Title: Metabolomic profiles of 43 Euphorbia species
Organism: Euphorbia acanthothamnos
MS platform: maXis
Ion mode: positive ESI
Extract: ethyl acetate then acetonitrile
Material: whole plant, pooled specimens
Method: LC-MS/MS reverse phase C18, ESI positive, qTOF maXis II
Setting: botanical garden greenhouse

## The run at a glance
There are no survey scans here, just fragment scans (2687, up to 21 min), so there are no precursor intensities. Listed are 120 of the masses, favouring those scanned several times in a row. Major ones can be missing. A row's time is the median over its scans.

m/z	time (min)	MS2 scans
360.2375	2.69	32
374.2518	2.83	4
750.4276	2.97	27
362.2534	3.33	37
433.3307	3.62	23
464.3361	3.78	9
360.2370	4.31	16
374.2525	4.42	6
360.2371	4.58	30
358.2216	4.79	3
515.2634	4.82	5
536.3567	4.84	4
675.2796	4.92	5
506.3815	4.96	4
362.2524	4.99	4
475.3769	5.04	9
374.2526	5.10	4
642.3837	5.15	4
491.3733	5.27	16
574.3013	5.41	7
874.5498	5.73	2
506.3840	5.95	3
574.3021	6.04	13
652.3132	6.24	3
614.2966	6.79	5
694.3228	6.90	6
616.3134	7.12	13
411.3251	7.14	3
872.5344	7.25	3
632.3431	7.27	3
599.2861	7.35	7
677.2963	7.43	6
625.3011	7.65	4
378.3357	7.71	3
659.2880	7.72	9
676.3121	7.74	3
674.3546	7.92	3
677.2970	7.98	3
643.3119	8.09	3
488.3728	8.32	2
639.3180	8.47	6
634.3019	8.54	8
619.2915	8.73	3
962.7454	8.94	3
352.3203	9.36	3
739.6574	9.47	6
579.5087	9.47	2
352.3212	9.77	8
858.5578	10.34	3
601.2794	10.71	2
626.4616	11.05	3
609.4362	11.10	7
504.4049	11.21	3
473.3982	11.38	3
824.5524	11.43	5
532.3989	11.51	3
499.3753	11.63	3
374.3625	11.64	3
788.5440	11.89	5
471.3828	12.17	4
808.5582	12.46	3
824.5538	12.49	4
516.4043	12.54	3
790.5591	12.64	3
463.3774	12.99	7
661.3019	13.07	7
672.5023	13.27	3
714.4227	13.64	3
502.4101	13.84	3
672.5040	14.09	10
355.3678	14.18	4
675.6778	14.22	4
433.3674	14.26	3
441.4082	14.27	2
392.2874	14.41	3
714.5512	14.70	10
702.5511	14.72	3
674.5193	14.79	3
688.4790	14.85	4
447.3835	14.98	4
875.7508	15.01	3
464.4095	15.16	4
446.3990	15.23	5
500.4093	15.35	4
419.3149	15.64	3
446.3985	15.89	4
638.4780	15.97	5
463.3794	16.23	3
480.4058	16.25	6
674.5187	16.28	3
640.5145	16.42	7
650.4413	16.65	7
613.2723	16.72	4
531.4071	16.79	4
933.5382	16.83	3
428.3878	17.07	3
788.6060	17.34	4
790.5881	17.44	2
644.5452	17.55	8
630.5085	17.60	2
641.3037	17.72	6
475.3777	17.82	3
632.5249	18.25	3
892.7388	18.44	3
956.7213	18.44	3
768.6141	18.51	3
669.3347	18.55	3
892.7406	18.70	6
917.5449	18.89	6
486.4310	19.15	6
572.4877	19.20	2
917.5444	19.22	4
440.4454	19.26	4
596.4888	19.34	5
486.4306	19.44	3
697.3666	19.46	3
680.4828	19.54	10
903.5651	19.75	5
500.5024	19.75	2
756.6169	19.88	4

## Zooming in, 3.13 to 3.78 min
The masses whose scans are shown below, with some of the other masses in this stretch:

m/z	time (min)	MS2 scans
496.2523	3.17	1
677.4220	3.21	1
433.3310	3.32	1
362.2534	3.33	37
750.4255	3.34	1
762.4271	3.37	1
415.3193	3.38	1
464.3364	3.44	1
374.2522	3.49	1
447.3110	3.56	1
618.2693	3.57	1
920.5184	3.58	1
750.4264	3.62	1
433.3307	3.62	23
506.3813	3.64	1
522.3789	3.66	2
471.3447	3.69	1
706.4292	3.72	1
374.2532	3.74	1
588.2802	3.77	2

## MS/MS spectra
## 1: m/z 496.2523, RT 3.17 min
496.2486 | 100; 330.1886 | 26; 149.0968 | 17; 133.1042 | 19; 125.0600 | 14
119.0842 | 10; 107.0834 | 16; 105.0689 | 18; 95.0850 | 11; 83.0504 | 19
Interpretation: Best ion formula, uncertain: C25H38NO9+.

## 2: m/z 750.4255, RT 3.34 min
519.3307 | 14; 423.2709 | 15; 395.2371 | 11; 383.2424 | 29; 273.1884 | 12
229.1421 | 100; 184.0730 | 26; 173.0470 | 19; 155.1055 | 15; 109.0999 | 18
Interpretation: Small ions: 155.1055 C9H15O2+, 109.0999 C8H13+. Formula: undetermined. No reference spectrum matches.

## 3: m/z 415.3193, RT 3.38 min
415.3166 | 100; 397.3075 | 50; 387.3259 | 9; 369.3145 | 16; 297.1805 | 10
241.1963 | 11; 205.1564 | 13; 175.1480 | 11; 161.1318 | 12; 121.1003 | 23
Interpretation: The ion is C27H43O3+. Confidence 0.99.
Peak formulas, by exact mass: 415.3166 C27H43O3+ (precursor) | 397.3075 C27H41O2+ (loss of H2O) | 205.1564 C14H21O+

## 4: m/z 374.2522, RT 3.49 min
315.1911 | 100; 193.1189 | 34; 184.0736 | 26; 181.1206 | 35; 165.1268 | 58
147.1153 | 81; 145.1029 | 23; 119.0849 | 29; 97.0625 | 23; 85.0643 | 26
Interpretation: Small ions: 165.1268 C11H17O+, 147.1153 C11H15+, 119.0849 C9H11+, 85.0643 C5H9O+. Formula: undetermined. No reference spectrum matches.

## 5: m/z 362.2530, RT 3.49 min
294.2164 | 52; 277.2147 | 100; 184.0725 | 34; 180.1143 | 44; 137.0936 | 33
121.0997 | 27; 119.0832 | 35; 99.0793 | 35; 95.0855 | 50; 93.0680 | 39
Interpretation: Small ions: 95.0855 C7H11+. Candidate ion formulas, none certain: C18H36NO6+, score 0.46. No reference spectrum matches.

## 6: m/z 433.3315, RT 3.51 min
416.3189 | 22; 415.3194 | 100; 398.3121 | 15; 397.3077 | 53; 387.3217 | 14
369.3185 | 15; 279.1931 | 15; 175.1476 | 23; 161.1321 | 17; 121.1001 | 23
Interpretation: The ion is C27H45O4+. Confidence 1.00.
Peak formulas, by exact mass: 415.3194 C27H43O3+ (loss of H2O) | 397.3077 C27H41O2+ (loss of 2 H2O) | 387.3217 C26H43O2+ (loss of CH2O2) | 279.1931 C17H27O3+ | 175.1476 C13H19+

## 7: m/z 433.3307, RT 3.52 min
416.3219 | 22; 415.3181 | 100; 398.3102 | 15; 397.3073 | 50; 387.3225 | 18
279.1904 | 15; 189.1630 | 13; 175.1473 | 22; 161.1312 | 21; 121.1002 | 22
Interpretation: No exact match. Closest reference: Hyodeoxycholic acid, CC(CCC(=O)O)C1CCC2C3CC(O)C4CC(O)CCC4(C)C3CCC12C ([M+H-H2O]+ 375.2894), shifted by +58.0419 (+C3H6O). Ion formula C27H45O4+. The formula is firmer than the structure.
Peak formulas, by exact mass: 415.3181 C27H43O3+ (loss of H2O) | 397.3073 C27H41O2+ (loss of 2 H2O) | 189.1630 C14H21+ | 175.1473 C13H19+

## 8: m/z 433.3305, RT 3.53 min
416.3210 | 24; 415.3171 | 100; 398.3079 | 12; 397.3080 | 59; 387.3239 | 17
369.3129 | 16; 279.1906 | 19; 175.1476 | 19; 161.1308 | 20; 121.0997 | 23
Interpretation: The ion is C27H45O4+. Confidence 1.00.
Peak formulas, by exact mass: 415.3171 C27H43O3+ (loss of H2O) | 397.3080 C27H41O2+ (loss of 2 H2O) | 387.3239 C26H43O2+ (loss of CH2O2) | 369.3129 C26H41O+ (loss of CH2O2 + H2O) | 175.1476 C13H19+

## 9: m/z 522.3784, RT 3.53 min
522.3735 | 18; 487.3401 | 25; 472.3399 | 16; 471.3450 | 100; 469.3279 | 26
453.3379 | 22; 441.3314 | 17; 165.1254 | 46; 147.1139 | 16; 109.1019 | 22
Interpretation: Best ion formula, uncertain: C30H52NO6+.

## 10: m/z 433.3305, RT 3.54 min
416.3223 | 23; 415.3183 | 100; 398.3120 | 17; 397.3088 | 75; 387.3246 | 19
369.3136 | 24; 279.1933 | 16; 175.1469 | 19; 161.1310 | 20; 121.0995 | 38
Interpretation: The ion is C27H45O4+. Confidence 1.00.
Peak formulas, by exact mass: 415.3183 C27H43O3+ (loss of H2O) | 397.3088 C27H41O2+ (loss of 2 H2O) | 387.3246 C26H43O2+ (loss of CH2O2) | 369.3136 C26H41O+ (loss of CH2O2 + H2O) | 279.1933 C17H27O3+ | 175.1469 C13H19+

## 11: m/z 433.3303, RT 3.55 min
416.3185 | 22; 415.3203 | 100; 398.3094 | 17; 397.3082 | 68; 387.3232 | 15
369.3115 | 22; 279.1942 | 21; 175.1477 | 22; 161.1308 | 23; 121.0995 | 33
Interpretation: The ion is C27H45O4+. This scan alone may not settle the call. Confidence 0.93.
Peak formulas, by exact mass: 397.3082 C27H41O2+ (loss of 2 H2O) | 387.3232 C26H43O2+ (loss of CH2O2) | 369.3115 C26H41O+ (loss of CH2O2 + H2O) | 279.1942 C17H27O3+ | 175.1477 C13H19+

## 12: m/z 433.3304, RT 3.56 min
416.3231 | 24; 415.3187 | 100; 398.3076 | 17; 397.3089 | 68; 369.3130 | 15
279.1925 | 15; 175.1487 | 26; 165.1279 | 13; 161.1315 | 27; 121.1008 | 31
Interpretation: The ion is C27H45O4+. Confidence 1.00.
Peak formulas, by exact mass: 415.3187 C27H43O3+ (loss of H2O) | 397.3089 C27H41O2+ (loss of 2 H2O) | 369.3130 C26H41O+ (loss of CH2O2 + H2O) | 279.1925 C17H27O3+

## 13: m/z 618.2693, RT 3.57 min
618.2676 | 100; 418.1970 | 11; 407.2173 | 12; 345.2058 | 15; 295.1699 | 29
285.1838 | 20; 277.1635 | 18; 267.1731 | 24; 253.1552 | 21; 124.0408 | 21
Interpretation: Best ion formula, uncertain: C35H40NO9+.

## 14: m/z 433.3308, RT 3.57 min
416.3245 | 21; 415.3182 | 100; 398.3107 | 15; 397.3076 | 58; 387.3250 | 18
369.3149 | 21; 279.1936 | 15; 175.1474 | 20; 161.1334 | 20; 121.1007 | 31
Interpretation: The ion is C27H45O4+. Confidence 1.00.
Peak formulas, by exact mass: 415.3182 C27H43O3+ (loss of H2O) | 397.3076 C27H41O2+ (loss of 2 H2O) | 387.3250 C26H43O2+ (loss of CH2O2) | 279.1936 C17H27O3+ | 175.1474 C13H19+

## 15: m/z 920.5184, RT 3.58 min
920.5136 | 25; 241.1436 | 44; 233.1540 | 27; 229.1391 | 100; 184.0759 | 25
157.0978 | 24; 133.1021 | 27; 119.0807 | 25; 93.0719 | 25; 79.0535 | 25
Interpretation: Best ion formula, uncertain: C45H78NO18+.

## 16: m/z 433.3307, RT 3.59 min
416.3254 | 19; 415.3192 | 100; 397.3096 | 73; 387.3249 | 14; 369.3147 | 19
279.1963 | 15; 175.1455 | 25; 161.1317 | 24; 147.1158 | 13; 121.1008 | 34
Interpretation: The ion is C27H45O4+. Confidence 1.00.
Peak formulas, by exact mass: 415.3192 C27H43O3+ (loss of H2O) | 387.3249 C26H43O2+ (loss of CH2O2) | 147.1158 C11H15+

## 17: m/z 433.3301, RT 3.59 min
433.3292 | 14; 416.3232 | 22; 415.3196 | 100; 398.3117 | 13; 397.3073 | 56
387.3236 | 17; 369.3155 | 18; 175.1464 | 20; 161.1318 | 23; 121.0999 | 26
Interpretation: The ion is C27H45O4+. Confidence 1.00.
Peak formulas, by exact mass: 433.3292 C27H45O4+ (precursor) | 415.3196 C27H43O3+ (loss of H2O) | 397.3073 C27H41O2+ (loss of 2 H2O) | 387.3236 C26H43O2+ (loss of CH2O2) | 175.1464 C13H19+

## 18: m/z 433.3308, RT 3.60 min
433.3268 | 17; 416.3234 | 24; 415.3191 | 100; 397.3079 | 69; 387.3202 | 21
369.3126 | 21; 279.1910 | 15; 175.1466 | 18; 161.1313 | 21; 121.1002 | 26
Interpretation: The ion is C27H45O4+. Confidence 1.00.
Peak formulas, by exact mass: 433.3268 C27H45O4+ (precursor) | 415.3191 C27H43O3+ (loss of H2O) | 397.3079 C27H41O2+ (loss of 2 H2O) | 369.3126 C26H41O+ (loss of CH2O2 + H2O) | 175.1466 C13H19+

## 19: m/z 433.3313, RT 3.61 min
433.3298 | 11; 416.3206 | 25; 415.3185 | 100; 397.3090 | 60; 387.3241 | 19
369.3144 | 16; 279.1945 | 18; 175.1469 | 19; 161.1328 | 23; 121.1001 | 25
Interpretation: The ion is C27H45O4+. Confidence 1.00.
Peak formulas, by exact mass: 433.3298 C27H45O4+ (precursor) | 415.3185 C27H43O3+ (loss of H2O) | 397.3090 C27H41O2+ (loss of 2 H2O) | 387.3241 C26H43O2+ (loss of CH2O2) | 369.3144 C26H41O+ (loss of CH2O2 + H2O) | 279.1945 C17H27O3+ | 175.1469 C13H19+

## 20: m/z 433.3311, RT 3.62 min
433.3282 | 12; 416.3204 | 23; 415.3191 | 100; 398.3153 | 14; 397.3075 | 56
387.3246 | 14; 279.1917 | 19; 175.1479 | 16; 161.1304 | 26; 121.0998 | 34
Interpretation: The ion is C27H45O4+. Confidence 1.00.
Peak formulas, by exact mass: 433.3282 C27H45O4+ (precursor) | 415.3191 C27H43O3+ (loss of H2O) | 398.3153 C27H42O2+• | 397.3075 C27H41O2+ (loss of 2 H2O) | 387.3246 C26H43O2+ (loss of CH2O2) | 175.1479 C13H19+

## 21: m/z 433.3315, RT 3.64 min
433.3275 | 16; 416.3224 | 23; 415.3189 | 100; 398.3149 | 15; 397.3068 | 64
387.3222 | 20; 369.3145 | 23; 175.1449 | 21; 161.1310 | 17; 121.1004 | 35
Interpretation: The ion is C27H45O4+. Confidence 1.00.
Peak formulas, by exact mass: 433.3275 C27H45O4+ (precursor) | 415.3189 C27H43O3+ (loss of H2O) | 398.3149 C27H42O2+• | 397.3068 C27H41O2+ (loss of 2 H2O) | 387.3222 C26H43O2+ (loss of CH2O2) | 369.3145 C26H41O+ (loss of CH2O2 + H2O)

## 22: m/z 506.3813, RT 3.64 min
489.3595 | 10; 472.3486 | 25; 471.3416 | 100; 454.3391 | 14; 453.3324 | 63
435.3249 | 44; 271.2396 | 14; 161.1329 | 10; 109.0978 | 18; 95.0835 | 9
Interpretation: Precursor loses H2O + NH3 to 471.3416. Formula: undetermined. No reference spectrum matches.

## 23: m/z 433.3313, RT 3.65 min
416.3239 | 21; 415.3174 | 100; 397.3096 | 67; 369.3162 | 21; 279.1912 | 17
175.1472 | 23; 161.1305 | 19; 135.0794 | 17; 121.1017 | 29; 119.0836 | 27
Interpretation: The ion is C27H45O4+. This scan alone may not settle the call.

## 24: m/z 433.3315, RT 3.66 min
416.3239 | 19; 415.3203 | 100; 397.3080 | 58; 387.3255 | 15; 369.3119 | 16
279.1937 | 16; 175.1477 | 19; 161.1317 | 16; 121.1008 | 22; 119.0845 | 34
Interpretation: The ion is C27H45O4+. Confidence 1.00.
Peak formulas, by exact mass: 397.3080 C27H41O2+ (loss of 2 H2O) | 369.3119 C26H41O+ (loss of CH2O2 + H2O) | 279.1937 C17H27O3+ | 175.1477 C13H19+ | 119.0845 C9H11+

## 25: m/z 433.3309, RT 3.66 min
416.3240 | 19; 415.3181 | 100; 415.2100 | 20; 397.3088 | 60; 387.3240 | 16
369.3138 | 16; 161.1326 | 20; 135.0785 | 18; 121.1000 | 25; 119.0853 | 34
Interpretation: The ion is C27H45O4+. Confidence 1.00.
Peak formulas, by exact mass: 415.3181 C27H43O3+ (loss of H2O) | 397.3088 C27H41O2+ (loss of 2 H2O) | 387.3240 C26H43O2+ (loss of CH2O2) | 369.3138 C26H41O+ (loss of CH2O2 + H2O) | 119.0853 C9H11+

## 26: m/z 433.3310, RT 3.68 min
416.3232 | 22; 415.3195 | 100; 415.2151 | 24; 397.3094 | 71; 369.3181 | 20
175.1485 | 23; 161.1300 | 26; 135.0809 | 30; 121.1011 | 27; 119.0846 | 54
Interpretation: The ion is C27H45O4+.

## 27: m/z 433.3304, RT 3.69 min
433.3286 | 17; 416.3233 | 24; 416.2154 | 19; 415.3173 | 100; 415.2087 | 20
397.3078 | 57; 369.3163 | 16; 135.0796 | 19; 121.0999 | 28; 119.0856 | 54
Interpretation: The ion is C27H45O4+. This scan alone may not settle the call. Confidence 0.96.
Peak formulas, by exact mass: 433.3286 C27H45O4+ (precursor) | 415.3173 C27H43O3+ (loss of H2O) | 397.3078 C27H41O2+ (loss of 2 H2O) | 135.0796 C9H11O+ | 119.0856 C9H11+

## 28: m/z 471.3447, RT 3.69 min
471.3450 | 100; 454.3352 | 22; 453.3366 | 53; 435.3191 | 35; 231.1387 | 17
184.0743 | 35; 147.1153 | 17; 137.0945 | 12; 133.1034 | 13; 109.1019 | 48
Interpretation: Small ions: 147.1153 C11H15+. Formula: undetermined. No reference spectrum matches.

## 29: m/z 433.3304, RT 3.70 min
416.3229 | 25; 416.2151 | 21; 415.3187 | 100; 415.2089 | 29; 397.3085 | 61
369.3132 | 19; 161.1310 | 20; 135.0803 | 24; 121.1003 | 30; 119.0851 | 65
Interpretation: The ion is C27H45O4+. Confidence 1.00.
Peak formulas, by exact mass: 415.3187 C27H43O3+ (loss of H2O) | 397.3085 C27H41O2+ (loss of 2 H2O) | 369.3132 C26H41O+ (loss of CH2O2 + H2O) | 135.0803 C9H11O+ | 119.0851 C9H11+

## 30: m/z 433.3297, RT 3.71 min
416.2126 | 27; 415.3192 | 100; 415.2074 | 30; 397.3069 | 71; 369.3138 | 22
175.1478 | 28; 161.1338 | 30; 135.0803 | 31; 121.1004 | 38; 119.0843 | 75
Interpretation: The ion is C27H45O4+. Confidence 1.00.
Peak formulas, by exact mass: 415.3192 C27H43O3+ (loss of H2O) | 397.3069 C27H41O2+ (loss of 2 H2O) | 369.3138 C26H41O+ (loss of CH2O2 + H2O) | 175.1478 C13H19+ | 135.0803 C9H11O+ | 119.0843 C9H11+

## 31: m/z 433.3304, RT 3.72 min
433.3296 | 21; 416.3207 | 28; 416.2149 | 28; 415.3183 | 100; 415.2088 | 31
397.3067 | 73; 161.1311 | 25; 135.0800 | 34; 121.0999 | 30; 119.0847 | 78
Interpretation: The ion is C27H45O4+. Confidence 1.00.
Peak formulas, by exact mass: 433.3296 C27H45O4+ (precursor) | 415.3183 C27H43O3+ (loss of H2O) | 397.3067 C27H41O2+ (loss of 2 H2O) | 135.0800 C9H11O+ | 119.0847 C9H11+

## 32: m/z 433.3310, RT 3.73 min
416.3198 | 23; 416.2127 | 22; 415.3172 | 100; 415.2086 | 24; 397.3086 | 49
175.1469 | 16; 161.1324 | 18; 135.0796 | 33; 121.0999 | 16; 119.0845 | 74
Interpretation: The ion is C27H45O4+. Confidence 1.00.
Peak formulas, by exact mass: 415.3172 C27H43O3+ (loss of H2O) | 397.3086 C27H41O2+ (loss of 2 H2O) | 175.1469 C13H19+ | 135.0796 C9H11O+ | 119.0845 C9H11+

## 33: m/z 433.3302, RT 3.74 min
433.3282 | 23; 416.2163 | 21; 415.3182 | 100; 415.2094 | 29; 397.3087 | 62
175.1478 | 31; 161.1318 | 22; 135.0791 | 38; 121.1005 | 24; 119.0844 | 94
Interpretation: The ion is C27H45O4+. Confidence 0.98.
Peak formulas, by exact mass: 433.3282 C27H45O4+ (precursor) | 415.3182 C27H43O3+ (loss of H2O) | 397.3087 C27H41O2+ (loss of 2 H2O) | 175.1478 C13H19+ | 135.0791 C9H11O+ | 119.0844 C9H11+

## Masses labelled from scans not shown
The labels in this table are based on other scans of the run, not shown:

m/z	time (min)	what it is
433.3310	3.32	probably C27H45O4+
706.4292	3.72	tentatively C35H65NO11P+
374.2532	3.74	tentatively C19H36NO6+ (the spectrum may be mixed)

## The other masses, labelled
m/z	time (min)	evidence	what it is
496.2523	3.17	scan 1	tentatively C25H38NO9+
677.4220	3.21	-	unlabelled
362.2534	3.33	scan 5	unlabelled
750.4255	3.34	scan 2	unlabelled
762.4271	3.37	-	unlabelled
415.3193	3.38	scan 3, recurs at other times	C27H43O3+ (perhaps background, or a peak's tail)
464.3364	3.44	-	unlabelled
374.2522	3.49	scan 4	unlabelled
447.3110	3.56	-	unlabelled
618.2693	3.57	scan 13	tentatively C35H40NO9+
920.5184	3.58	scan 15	tentatively C45H78NO18+
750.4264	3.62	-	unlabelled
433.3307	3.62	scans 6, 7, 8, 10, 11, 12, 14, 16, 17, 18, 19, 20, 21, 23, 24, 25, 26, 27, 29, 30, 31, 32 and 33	C27H45O4+
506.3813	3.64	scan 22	unlabelled
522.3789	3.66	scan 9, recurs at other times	tentatively C30H52NO6+ (perhaps background, or a peak's tail)
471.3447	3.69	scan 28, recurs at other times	unlabelled (perhaps background, or a peak's tail)
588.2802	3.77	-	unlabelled